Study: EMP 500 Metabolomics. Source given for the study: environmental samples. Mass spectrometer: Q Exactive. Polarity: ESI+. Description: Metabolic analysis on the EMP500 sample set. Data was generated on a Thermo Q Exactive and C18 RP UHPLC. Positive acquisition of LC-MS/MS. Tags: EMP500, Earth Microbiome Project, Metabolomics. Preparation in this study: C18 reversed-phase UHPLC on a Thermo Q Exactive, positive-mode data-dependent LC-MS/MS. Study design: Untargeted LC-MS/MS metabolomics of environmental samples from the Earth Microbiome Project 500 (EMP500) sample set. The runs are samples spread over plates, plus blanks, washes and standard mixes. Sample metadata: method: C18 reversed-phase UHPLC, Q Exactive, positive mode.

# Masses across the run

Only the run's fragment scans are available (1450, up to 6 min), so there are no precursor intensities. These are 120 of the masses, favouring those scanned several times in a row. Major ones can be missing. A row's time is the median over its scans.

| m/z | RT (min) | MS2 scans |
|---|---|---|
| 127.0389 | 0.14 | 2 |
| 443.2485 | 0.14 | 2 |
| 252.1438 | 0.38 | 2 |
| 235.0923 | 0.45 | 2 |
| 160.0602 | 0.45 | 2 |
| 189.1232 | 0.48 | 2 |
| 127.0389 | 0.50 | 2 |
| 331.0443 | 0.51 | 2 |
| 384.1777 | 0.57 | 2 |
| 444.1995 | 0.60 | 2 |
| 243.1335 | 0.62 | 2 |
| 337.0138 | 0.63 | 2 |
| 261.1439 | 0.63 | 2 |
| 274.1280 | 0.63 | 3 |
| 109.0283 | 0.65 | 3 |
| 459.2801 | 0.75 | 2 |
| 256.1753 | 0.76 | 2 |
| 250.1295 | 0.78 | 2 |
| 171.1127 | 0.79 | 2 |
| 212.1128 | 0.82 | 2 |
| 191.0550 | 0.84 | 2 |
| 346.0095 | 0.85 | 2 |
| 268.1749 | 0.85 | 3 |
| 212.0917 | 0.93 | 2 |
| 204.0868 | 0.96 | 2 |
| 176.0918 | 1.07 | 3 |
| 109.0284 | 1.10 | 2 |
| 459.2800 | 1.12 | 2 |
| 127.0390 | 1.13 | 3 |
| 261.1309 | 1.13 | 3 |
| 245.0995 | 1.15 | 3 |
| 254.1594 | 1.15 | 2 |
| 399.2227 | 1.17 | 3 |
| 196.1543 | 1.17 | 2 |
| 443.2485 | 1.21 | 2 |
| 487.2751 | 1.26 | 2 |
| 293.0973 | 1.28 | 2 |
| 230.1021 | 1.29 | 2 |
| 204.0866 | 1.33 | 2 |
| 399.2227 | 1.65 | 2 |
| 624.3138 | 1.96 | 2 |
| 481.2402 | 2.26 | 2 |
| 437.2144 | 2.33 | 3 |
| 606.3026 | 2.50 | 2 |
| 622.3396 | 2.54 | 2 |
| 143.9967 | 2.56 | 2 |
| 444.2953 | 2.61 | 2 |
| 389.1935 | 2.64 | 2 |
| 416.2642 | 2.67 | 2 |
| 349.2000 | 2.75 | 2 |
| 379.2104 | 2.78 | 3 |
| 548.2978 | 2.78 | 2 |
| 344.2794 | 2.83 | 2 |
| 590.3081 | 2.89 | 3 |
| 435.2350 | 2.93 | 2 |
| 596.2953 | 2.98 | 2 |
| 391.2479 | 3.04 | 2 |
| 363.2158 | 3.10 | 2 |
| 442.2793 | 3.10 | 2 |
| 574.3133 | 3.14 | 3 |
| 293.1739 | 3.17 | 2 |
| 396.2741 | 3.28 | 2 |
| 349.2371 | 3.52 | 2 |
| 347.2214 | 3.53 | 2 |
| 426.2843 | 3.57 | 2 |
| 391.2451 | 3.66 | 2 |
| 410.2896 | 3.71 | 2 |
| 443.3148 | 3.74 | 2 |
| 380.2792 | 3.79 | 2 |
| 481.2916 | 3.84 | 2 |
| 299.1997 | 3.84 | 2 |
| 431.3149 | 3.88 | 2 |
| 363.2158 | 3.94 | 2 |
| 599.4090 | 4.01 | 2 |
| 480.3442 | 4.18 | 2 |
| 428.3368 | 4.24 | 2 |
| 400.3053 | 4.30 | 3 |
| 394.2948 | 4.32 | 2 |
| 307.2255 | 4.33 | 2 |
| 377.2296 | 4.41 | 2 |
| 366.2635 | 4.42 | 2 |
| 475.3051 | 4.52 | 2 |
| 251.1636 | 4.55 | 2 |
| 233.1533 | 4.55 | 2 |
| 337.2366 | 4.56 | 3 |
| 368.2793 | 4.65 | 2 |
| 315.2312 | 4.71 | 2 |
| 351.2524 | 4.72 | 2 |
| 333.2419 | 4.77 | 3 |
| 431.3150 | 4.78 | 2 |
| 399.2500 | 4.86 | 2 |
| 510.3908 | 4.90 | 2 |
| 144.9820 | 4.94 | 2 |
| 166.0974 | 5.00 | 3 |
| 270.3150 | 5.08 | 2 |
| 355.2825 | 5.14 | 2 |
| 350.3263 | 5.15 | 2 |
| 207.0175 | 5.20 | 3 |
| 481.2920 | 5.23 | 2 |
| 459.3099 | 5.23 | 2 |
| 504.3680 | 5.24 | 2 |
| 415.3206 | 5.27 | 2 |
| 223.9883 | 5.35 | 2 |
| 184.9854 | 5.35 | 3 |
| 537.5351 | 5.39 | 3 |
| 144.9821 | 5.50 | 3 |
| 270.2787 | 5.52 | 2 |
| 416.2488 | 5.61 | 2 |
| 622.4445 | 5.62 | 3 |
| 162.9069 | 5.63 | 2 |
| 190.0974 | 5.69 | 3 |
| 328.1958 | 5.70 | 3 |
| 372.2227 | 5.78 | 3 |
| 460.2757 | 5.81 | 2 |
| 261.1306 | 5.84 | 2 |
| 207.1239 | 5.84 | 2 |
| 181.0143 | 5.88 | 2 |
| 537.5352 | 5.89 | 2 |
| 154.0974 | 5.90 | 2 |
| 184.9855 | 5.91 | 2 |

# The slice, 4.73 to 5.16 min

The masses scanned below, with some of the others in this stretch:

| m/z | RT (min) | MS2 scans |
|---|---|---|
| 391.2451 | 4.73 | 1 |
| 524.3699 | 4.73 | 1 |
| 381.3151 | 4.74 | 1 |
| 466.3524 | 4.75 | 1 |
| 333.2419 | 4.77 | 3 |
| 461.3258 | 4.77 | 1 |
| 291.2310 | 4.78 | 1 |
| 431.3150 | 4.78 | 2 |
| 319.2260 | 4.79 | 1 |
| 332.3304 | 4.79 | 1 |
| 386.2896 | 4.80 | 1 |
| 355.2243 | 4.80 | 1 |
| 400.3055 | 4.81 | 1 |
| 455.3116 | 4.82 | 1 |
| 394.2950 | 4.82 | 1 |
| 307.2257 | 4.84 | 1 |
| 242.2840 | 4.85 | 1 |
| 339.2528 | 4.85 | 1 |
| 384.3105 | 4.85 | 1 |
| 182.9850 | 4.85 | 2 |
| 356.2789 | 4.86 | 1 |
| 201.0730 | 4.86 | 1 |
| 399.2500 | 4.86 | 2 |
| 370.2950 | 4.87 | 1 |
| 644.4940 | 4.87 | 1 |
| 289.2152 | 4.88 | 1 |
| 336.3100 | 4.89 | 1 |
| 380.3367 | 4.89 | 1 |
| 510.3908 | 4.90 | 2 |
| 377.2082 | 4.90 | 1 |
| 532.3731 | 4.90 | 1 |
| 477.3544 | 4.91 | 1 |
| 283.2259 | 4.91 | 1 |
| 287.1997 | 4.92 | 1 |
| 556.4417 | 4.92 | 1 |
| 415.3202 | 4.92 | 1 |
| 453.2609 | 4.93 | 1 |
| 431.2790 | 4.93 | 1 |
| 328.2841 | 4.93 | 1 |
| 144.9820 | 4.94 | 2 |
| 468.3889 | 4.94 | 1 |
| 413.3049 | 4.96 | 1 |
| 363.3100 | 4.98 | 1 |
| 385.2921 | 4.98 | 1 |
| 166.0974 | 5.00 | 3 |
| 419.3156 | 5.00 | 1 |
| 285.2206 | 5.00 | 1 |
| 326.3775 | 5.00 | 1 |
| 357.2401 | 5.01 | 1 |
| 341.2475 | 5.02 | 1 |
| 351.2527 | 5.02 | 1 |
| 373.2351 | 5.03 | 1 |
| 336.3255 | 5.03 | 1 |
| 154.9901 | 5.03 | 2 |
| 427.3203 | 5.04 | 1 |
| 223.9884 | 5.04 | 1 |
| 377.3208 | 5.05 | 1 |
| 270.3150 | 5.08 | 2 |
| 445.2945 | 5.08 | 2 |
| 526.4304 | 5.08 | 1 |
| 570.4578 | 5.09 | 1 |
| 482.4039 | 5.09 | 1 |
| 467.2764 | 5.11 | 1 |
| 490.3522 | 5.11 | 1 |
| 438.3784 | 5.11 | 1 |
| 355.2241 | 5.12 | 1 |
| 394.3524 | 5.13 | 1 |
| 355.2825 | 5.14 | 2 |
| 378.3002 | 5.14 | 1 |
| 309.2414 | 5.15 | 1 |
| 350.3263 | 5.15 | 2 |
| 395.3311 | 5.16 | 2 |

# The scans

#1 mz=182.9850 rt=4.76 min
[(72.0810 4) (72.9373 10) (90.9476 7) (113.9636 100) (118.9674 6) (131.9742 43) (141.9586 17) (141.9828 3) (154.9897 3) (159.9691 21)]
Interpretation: Reads as inorganic or metal-containing ion.

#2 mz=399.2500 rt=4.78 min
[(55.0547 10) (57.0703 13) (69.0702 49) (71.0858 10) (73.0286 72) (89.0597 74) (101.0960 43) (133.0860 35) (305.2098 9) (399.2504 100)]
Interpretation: Likely formula C23H36O4 ([M+Na]+, ion C23H36NaO4+). Another ion of the same compound would help confirm this.
Peak formulas, by exact mass: 55.0547 C4H7+ | 57.0703 C4H9+ | 69.0702 C5H9+ | 71.0858 C5H11+ | 73.0286 C3H5O2+ | 101.0960 C6H13O+ | 399.2504 precursor

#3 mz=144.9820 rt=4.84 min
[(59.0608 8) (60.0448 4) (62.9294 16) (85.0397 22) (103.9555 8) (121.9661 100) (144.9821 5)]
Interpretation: Reads as inorganic or metal-containing ion. This scan alone may not settle the call.

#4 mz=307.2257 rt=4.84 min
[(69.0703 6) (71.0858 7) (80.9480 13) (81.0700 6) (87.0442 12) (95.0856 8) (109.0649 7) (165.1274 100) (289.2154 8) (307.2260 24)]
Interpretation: Ion formula C19H31O3+; adduct and structure open. May be an in-source fragment.
Peak formulas, by exact mass: 69.0703 C5H9+ | 71.0858 C5H11+ | 81.0700 C6H9+ | 87.0442 C4H7O2+ | 95.0856 C7H11+ | 109.0649 C7H9O+ loss of C12H22O2 | 165.1274 C11H17O+ loss of C8H14O2 | 289.2154 C19H29O2+ loss of H2O | 307.2260 precursor

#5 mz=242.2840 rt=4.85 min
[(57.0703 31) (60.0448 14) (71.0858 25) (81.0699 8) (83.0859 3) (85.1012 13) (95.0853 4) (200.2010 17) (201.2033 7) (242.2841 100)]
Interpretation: Ion formula C16H36N+; adduct and structure open.
Peak formulas, by exact mass: 57.0703 C4H9+ loss of C12H27N | 71.0858 C5H11+ loss of C11H25N | 83.0859 C6H11+ | 85.1012 C6H13+ loss of C10H23N | 242.2841 precursor

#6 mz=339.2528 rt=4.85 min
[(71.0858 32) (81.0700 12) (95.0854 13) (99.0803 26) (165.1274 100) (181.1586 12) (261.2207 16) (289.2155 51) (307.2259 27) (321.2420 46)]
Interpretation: Likely formula C20H34O4 ([M+H]+, ion C20H35O4+).
Peak formulas, by exact mass: 71.0858 C5H11+ | 81.0700 C6H9+ | 95.0854 C7H11+ | 99.0803 C6H11O+ | 165.1274 C11H17O+ loss of C9H18O3 | 181.1586 C12H21O+ loss of C8H14O3 | 261.2207 C18H29O+ loss of C2H6O3 | 289.2155 C19H29O2+ | 307.2259 C19H31O3+ loss of CH4O | 321.2420 C20H33O3+ loss of H2O

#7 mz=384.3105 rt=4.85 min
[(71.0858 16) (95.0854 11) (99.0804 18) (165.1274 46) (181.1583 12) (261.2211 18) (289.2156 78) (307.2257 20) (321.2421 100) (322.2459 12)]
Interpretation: Likely formula C22H38O4 ([M+NH4]+, ion C22H42NO4+).
Peak formulas, by exact mass: 71.0858 C5H11+ | 95.0854 C7H11+ | 99.0804 C6H11O+ | 165.1274 C11H17O+ | 181.1583 C12H21O+ | 289.2156 C19H29O2+ | 307.2257 C19H31O3+ | 321.2421 C20H33O3+

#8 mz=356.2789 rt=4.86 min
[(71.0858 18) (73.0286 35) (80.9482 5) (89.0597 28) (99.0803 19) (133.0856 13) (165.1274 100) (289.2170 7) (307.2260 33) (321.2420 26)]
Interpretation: Comes out with scan 6, and together they fit one molecule, C20H34O4, as [M+H]+ there and [M+NH4]+ here. That would make the ion C20H38NO4+.
Peak formulas, by exact mass: 71.0858 C5H11+ | 73.0286 C3H5O2+ | 99.0803 C6H11O+ | 165.1274 C11H17O+ loss of C9H21NO3 | 289.2170 C19H29O2+ | 307.2260 C19H31O3+ | 321.2420 C20H33O3+ loss of H2O + NH3

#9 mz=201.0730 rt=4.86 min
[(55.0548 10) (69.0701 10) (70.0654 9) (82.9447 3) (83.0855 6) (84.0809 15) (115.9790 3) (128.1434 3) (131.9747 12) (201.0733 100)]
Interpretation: Reads as inorganic or metal-containing ion. This scan alone may not settle the call.

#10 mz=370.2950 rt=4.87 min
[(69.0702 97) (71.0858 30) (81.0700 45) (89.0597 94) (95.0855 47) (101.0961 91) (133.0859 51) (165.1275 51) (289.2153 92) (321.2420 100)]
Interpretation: Likely formula C21H36O4 ([M+NH4]+, ion C21H40NO4+).
Peak formulas, by exact mass: 69.0702 C5H9+ | 71.0858 C5H11+ | 81.0700 C6H9+ | 95.0855 C7H11+ | 101.0961 C6H13O+ | 165.1275 C11H17O+ | 289.2153 C19H29O2+ | 321.2420 C20H33O3+

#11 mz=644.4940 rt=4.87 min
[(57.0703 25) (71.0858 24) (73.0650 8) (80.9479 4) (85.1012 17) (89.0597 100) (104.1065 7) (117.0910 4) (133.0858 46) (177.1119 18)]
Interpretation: Tentatively CCCCCCCCCCCCOCCOCCOCCOCCOCCOCCOCCOCCOCCOCCO or a related isomer (C32H66O11, [M+NH4]+). Class: Organooxygen compounds.
Peak formulas, by exact mass: 57.0703 C4H9+ | 71.0858 C5H11+ | 73.0650 C4H9O+ | 85.1012 C6H13+ | 89.0597 C4H9O2+ | 133.0858 C6H13O3+ | 177.1119 C8H17O4+

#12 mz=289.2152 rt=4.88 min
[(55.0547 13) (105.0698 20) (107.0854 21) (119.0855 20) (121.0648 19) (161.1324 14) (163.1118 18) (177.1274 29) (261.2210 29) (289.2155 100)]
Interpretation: Ion formula C19H29O2+; adduct and structure open. May be an in-source fragment.
Peak formulas, by exact mass: 55.0547 C4H7+ | 105.0698 C8H9+ loss of C11H20O2 | 107.0854 C8H11+ loss of C11H18O2 | 119.0855 C9H11+ loss of C10H18O2 | 121.0648 C8H9O+ loss of C11H20O | 161.1324 C12H17+ loss of C7H12O2 | 163.1118 C11H15O+ loss of C8H14O | 177.1274 C12H17O+ loss of C7H12O | 261.2210 C18H29O+ loss of CO | 289.2155 precursor

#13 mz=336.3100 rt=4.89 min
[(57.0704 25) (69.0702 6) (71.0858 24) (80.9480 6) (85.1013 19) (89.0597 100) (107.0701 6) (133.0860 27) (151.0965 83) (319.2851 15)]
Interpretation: [M+NH4]+ of C18H38O4; probably Triethylene Glycol Monododecyl Ether, CCCCCCCCCCCCOCCOCCOCCO or a near isomer.
Peak formulas, by exact mass: 57.0704 C4H9+ | 69.0702 C5H9+ | 71.0858 C5H11+ | 85.1013 C6H13+ | 107.0701 C4H11O3+ | 151.0965 C6H15O4+ loss of C12H27N | 319.2851 C18H39O4+ loss of NH3

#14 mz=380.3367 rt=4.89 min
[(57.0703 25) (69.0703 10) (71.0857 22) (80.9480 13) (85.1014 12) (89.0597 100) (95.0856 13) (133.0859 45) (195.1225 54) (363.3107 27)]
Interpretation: [M+NH4]+ of C20H42O5; probably 3,6,9,12-Tetraoxatetracosan-1-ol, CCCCCCCCCCCCOCCOCCOCCOCCO or a near isomer.
Peak formulas, by exact mass: 57.0703 C4H9+ | 69.0703 C5H9+ | 71.0857 C5H11+ | 85.1014 C6H13+ | 95.0856 C7H11+ | 195.1225 C8H19O5+ loss of C12H27N | 363.3107 C20H43O5+ loss of NH3

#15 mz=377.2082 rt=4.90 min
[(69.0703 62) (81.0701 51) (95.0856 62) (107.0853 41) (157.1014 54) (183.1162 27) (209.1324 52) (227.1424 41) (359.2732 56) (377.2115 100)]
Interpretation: Elutes with scan 6, and together they fit one molecule, C20H34O4, as [M+H]+ there and [M+K]+ here. The ion is then C20H34KO4+.
Peak formulas, by exact mass: 69.0703 C5H9+ | 81.0701 C6H9+ | 95.0856 C7H11+ | 107.0853 C8H11+ | 157.1014 C12H13+ | 183.1162 C14H15+ | 377.2115 precursor

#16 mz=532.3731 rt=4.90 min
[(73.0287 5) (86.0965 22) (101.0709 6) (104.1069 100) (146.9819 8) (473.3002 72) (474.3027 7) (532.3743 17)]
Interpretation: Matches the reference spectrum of LPC O-18:0: C26H56NO6P, ion [M+Na]+.
Peak formulas, by exact mass: 86.0965 C5H12N+ | 104.1069 C5H14NO+ | 146.9819 C2H5NaO4P+ | 473.3002 C23H47NaO6P+ loss of C3H9N | 532.3743 precursor

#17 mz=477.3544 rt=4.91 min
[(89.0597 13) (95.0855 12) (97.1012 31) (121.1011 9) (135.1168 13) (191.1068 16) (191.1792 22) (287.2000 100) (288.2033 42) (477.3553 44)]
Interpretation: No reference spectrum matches. No formula scored well. Fragments with one fitting formula: 135.1168 C10H15+, 121.1011 C9H13+, 97.1012 C7H13+, 95.0855 C7H11+, 89.0597 C4H9O2+.

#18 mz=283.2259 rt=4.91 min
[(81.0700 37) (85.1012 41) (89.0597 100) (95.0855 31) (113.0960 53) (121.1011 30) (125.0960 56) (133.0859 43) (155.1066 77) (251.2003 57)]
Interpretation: A weak lead: FA 16:2;O methyl ester, C17H30O3, [M+H]+.
Peak formulas, by exact mass: 81.0700 C6H9+ | 85.1012 C6H13+ loss of C11H18O3 | 95.0855 C7H11+ loss of C10H20O3 | 113.0960 C7H13O+ loss of C10H18O2 | 121.1011 C9H13+ loss of C8H18O3 | 125.0960 C8H13O+ loss of C9H18O2 | 155.1066 C9H15O2+ loss of C8H16O | 251.2003 C16H27O2+ loss of CH4O

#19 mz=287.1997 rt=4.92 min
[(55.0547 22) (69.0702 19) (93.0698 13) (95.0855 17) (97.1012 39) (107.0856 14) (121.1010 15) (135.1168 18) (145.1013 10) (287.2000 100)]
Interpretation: Ion formula C19H27O2+; adduct and structure open.
Peak formulas, by exact mass: 55.0547 C4H7+ | 69.0702 C5H9+ | 93.0698 C7H9+ loss of C12H18O2 | 95.0855 C7H11+ loss of C12H16O2 | 97.1012 C7H13+ loss of C12H14O2 | 107.0856 C8H11+ loss of C11H16O2 | 121.1010 C9H13+ loss of C10H14O2 | 135.1168 C10H15+ loss of C9H12O2 | 145.1013 C11H13+ loss of C8H14O2 | 287.2000 precursor

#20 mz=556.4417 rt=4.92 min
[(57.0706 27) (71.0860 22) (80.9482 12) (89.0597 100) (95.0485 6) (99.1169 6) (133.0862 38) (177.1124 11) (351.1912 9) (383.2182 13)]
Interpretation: [M+NH4]+ of C28H58O9; probably Octaethylene glycol monododecyl ether, CCCCCCCCCCCCOCCOCCOCCOCCOCCOCCOCCOCCO or a near isomer. Class: Organooxygen compounds.
Peak formulas, by exact mass: 57.0706 C4H9+ | 71.0860 C5H11+ | 89.0597 C4H9O2+ | 95.0485 C6H7O+ | 99.1169 C7H15+ | 133.0862 C6H13O3+ | 177.1124 C8H17O4+

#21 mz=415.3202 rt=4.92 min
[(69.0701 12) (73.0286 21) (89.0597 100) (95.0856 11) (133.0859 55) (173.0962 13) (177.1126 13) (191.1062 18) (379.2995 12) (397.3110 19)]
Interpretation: Ion formula C27H43O3+; adduct and structure open. Class: Steroids and steroid derivatives.
Peak formulas, by exact mass: 69.0701 C5H9+ | 73.0286 C3H5O2+ | 95.0856 C7H11+ | 173.0962 C12H13O+ | 191.1062 C12H15O2+ | 379.2995 C27H39O+ loss of 2 H2O | 397.3110 C27H41O2+ loss of H2O

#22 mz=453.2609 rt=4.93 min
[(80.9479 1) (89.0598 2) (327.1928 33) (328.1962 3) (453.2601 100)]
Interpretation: Best ion formula, uncertain: C26H38NaO5+. Another ion of the same compound would help confirm this.
Peak formulas, by exact mass: 327.1928 C19H28NaO3+ loss of C7H10O2 | 453.2601 precursor

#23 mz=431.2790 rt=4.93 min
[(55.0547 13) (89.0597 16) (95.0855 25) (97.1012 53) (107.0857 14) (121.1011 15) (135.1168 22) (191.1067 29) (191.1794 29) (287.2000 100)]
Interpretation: Best ion formula, uncertain: C26H39O5+.
Peak formulas, by exact mass: 55.0547 C4H7+ | 95.0855 C7H11+ | 97.1012 C7H13+ | 107.0857 C8H11+ | 121.1011 C9H13+ | 135.1168 C10H15+ | 191.1067 C12H15O2+ | 191.1794 C14H23+ | 287.2000 C19H27O2+ loss of C7H12O3

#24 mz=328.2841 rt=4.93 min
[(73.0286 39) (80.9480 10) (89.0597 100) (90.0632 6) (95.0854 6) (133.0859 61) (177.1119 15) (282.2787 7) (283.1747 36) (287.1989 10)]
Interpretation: Ion formula C19H38NO3+; adduct and structure open.
Peak formulas, by exact mass: 73.0286 C3H5O2+ | 95.0854 C7H11+ | 282.2787 C18H36NO+ loss of CH2O2

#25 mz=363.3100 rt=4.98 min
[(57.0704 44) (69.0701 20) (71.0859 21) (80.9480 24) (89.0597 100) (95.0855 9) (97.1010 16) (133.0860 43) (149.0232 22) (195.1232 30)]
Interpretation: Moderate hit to 3,6,9,12-Tetraoxatetracosan-1-ol, CCCCCCCCCCCCOCCOCCOCCOCCO; C20H42O5 as [M+H]+. The formula is firmer than the structure. Branching and double-bond position are not determined by this spectrum.
Peak formulas, by exact mass: 57.0704 C4H9+ | 69.0701 C5H9+ | 71.0859 C5H11+ | 97.1010 C7H13+ | 195.1232 C8H19O5+ loss of C12H24

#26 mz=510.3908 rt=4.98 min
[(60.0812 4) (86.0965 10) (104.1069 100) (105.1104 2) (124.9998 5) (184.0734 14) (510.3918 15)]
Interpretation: Appears at about the same time as scan 16, and together they fit one molecule, C26H56NO6P, as [M+Na]+ there and [M+H]+ here. Lipid LPC O-18:0 (C26H56NO6P, [M+H]+), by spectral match.
Peak formulas, by exact mass: 60.0812 C3H10N+ | 86.0965 C5H12N+ | 104.1069 C5H14NO+ | 124.9998 C2H6O4P+ | 184.0734 C5H15NO4P+ | 510.3918 precursor

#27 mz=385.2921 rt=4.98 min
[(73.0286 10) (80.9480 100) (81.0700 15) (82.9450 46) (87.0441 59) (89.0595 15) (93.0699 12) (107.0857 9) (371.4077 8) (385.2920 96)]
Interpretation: Comes out with scan 25, and the two masses fit one molecule, C20H42O5, as [M+H]+ there and [M+Na]+ here. So this ion is probably C20H42NaO5+.

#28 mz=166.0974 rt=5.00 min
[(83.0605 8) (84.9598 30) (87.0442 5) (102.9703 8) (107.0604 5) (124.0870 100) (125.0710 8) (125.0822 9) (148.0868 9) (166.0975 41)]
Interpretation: Likely formula C8H11N3O ([M+H]+, ion C8H12N3O+).
Candidates for C8H11N3O [M+H]+, with the chance of each: N-(2,4-diaminophenyl)acetamide, CC(=O)Nc1ccc(N)cc1N (8%) | CC(=O)Nc1cnc(C)nc1C (in silico) (5%) | N-(2,5-dimethylpyrimidin-4-yl)acetamide, CC(=O)Nc1nc(C)ncc1C (in silico) (3%) | none of these (84%)
Peak formulas, by exact mass: 83.0605 C4H7N2+ loss of C4H5NO | 107.0604 C6H7N2+ loss of C2H5NO | 124.0870 C6H10N3+ loss of C2H2O | 125.0710 C6H9N2O+ loss of C2H3N | 148.0868 C8H10N3+ loss of H2O | 166.0975 precursor

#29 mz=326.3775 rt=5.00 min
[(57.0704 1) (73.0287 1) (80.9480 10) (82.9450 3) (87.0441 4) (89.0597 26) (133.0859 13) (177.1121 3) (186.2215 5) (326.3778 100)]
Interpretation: Ion formula C22H48N+; adduct and structure open.

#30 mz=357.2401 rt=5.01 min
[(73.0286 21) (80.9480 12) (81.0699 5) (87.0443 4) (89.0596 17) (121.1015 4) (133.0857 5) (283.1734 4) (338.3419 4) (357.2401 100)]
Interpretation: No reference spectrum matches. No formula scored well. Fragments with one fitting formula: 121.1015 C9H13+, 89.0596 C4H9O2+, 87.0443 C4H7O2+, 81.0699 C6H9+, 73.0286 C3H5O2+.

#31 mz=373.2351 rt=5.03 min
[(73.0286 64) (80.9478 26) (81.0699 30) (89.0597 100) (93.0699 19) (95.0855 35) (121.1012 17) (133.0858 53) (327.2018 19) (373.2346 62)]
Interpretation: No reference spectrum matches. No formula scored well. Fragments with one fitting formula: 133.0858 C6H13O3+, 121.1012 C9H13+, 95.0855 C7H11+, 93.0699 C7H9+, 89.0597 C4H9O2+, 81.0699 C6H9+, 73.0286 C3H5O2+.

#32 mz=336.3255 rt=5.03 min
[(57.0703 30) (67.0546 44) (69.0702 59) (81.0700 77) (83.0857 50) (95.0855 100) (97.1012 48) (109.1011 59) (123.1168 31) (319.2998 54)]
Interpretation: A weak lead: FA 22:2 amide, C22H41NO, [M+H]+.
Peak formulas, by exact mass: 57.0703 C4H9+ | 67.0546 C5H7+ | 69.0702 C5H9+ | 81.0700 C6H9+ | 83.0857 C6H11+ | 95.0855 C7H11+ | 97.1012 C7H13+ | 109.1011 C8H13+ | 123.1168 C9H15+ | 319.2998 C22H39O+ loss of NH3

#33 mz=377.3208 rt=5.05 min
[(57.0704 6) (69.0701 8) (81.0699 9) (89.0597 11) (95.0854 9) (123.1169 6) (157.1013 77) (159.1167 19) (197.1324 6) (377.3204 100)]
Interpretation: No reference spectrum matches. Ranked ion formulas (unconfirmed): C28H41+, score 0.30. Fragments with one fitting formula: 159.1167 C12H15+, 157.1013 C12H13+, 123.1169 C9H15+, 95.0854 C7H11+, 89.0597 C4H9O2+, 81.0699 C6H9+, 69.0701 C5H9+, 57.0704 C4H9+.

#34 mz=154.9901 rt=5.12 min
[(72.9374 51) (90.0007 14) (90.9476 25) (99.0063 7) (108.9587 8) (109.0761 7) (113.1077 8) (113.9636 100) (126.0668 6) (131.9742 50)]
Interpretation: Likely iron adduct ion: FeC4H7N2O+.

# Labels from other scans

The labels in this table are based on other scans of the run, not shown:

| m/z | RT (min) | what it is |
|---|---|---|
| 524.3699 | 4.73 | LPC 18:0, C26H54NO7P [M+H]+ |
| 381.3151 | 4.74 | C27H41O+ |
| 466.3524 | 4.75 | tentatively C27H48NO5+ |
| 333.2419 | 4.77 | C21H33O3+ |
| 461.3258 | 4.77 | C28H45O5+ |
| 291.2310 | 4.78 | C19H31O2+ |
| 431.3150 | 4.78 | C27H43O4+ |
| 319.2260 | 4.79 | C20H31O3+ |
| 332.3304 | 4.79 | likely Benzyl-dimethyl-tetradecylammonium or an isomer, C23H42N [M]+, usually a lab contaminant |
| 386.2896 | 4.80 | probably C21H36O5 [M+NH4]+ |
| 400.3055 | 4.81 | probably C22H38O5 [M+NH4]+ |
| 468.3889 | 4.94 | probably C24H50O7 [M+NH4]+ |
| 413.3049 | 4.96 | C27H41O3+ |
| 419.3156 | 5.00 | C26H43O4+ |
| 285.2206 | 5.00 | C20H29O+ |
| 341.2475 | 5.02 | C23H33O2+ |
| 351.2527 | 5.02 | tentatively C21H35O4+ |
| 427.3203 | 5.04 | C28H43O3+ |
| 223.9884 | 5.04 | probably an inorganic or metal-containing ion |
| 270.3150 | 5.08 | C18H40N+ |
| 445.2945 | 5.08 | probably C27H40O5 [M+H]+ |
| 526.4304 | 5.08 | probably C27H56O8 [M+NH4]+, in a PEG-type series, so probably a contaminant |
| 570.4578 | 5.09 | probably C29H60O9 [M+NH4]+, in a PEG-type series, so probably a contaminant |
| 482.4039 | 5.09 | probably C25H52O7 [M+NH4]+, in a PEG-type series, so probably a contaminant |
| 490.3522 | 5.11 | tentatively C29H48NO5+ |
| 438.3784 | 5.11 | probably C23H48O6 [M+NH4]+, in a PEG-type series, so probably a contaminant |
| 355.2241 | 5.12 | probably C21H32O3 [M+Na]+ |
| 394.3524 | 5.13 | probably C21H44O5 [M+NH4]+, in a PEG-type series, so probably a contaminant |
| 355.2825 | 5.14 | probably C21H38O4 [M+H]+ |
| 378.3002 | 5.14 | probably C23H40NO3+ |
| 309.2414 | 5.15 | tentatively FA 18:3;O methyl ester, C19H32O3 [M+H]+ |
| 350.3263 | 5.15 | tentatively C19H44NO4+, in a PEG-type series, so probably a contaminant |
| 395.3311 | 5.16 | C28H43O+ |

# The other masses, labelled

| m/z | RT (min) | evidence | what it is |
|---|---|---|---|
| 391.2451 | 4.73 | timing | probably [M+Na]+ of the molecule that gives 386.2896 (C21H36O5) |
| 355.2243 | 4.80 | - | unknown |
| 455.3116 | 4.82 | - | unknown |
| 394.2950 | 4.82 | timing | probably [M+NH4]+ of the molecule that gives 399.2500 (C23H36O4) |
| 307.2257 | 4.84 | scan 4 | C19H31O3+ |
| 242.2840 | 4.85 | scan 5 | C16H36N+ |
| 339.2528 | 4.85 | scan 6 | probably C20H34O4 [M+H]+ |
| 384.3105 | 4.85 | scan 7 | probably C22H38O4 [M+NH4]+ |
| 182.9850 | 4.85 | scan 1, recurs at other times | probably an inorganic or metal-containing ion (perhaps background, or a peak's tail) |
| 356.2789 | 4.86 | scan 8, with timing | probably [M+NH4]+ of the molecule that gives 339.2528 (C20H34O4) |
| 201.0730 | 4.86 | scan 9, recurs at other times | probably an inorganic or metal-containing ion (perhaps background, or a peak's tail) |
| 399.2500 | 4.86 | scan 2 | probably C23H36O4 [M+Na]+ |
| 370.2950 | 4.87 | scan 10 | probably C21H36O4 [M+NH4]+ |
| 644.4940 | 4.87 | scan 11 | tentatively CCCCCCCCCCCCOCCOCCOCCOCCOCCOCCOCCOCCOCCOCCO or an isomer, C32H66O11 [M+NH4]+, usually a lab contaminant |
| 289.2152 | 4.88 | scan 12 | C19H29O2+ |
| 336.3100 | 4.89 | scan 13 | likely Triethylene Glycol Monododecyl Ether or an isomer, C18H38O4 [M+NH4]+, usually a lab contaminant |
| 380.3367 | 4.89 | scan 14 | likely 3,6,9,12-Tetraoxatetracosan-1-ol or an isomer, C20H42O5 [M+NH4]+, usually a lab contaminant |
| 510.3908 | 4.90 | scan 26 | putatively LPC O-18:0, C26H56NO6P [M+H]+ |
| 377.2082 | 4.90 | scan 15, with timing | probably [M+K]+ of the molecule that gives 339.2528 (C20H34O4) |
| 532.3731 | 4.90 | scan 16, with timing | probably [M+Na]+ of the molecule that gives 510.3908 (putatively LPC O-18:0) |
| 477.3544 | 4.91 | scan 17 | unknown |
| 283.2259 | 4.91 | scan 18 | tentatively FA 16:2;O methyl ester, C17H30O3 [M+H]+ |
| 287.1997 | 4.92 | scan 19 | C19H27O2+ |
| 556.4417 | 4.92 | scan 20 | likely Octaethylene glycol monododecyl ether or an isomer, C28H58O9 [M+NH4]+, usually a lab contaminant |
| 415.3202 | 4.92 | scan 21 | C27H43O3+ |
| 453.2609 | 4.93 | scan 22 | tentatively C26H38NaO5+ |
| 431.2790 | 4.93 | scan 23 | tentatively C26H39O5+ |
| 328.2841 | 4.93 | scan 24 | C19H38NO3+ |
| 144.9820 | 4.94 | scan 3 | probably an inorganic or metal-containing ion |
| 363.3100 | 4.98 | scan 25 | tentatively 3,6,9,12-Tetraoxatetracosan-1-ol or an isomer, C20H42O5 [M+H]+, usually a lab contaminant |
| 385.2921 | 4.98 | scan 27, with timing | probably [M+Na]+ of the molecule that gives 363.3100 (tentatively 3,6,9,12-Tetraoxatetracosan-1-ol or an isomer), usually a lab contaminant |
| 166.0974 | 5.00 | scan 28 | probably C8H11N3O [M+H]+ |
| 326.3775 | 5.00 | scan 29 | probably C22H48N+ |
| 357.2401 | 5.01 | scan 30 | unknown |
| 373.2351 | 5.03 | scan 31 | unknown |
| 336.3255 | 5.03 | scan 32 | tentatively FA 22:2 amide, C22H41NO [M+H]+, usually a lab contaminant |
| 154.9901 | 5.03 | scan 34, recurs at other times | probably an iron adduct ion (perhaps background, or a peak's tail) |
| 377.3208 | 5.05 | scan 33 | unknown |
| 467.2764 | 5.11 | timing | probably [M+Na]+ of the molecule that gives 445.2945 (C27H40O5) |

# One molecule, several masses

- At 4.80 min, 2 masses probably come from one molecule, C21H36O5: 386.2896 [M+NH4]+ and 391.2451 [M+Na]+.
- At 4.85 min, 3 masses probably come from one molecule, C20H34O4: 339.2528 [M+H]+, 356.2789 [M+NH4]+ and 377.2082 [M+K]+.
- At 4.86 min, 2 masses probably come from one molecule, C23H36O4: 399.2500 [M+Na]+ and 394.2950 [M+NH4]+.
- At 4.90 min, 2 masses probably come from one molecule, putatively LPC O-18:0 (C26H56NO6P): 510.3908 [M+H]+ and 532.3731 [M+Na]+.
- At 4.98 min, 2 masses probably come from one molecule, tentatively 3,6,9,12-Tetraoxatetracosan-1-ol or an isomer (C20H42O5), usually a lab contaminant: 363.3100 [M+H]+ and 385.2921 [M+Na]+.
- At 5.08 min, 2 masses probably come from one molecule, C27H40O5: 445.2945 [M+H]+ and 467.2764 [M+Na]+.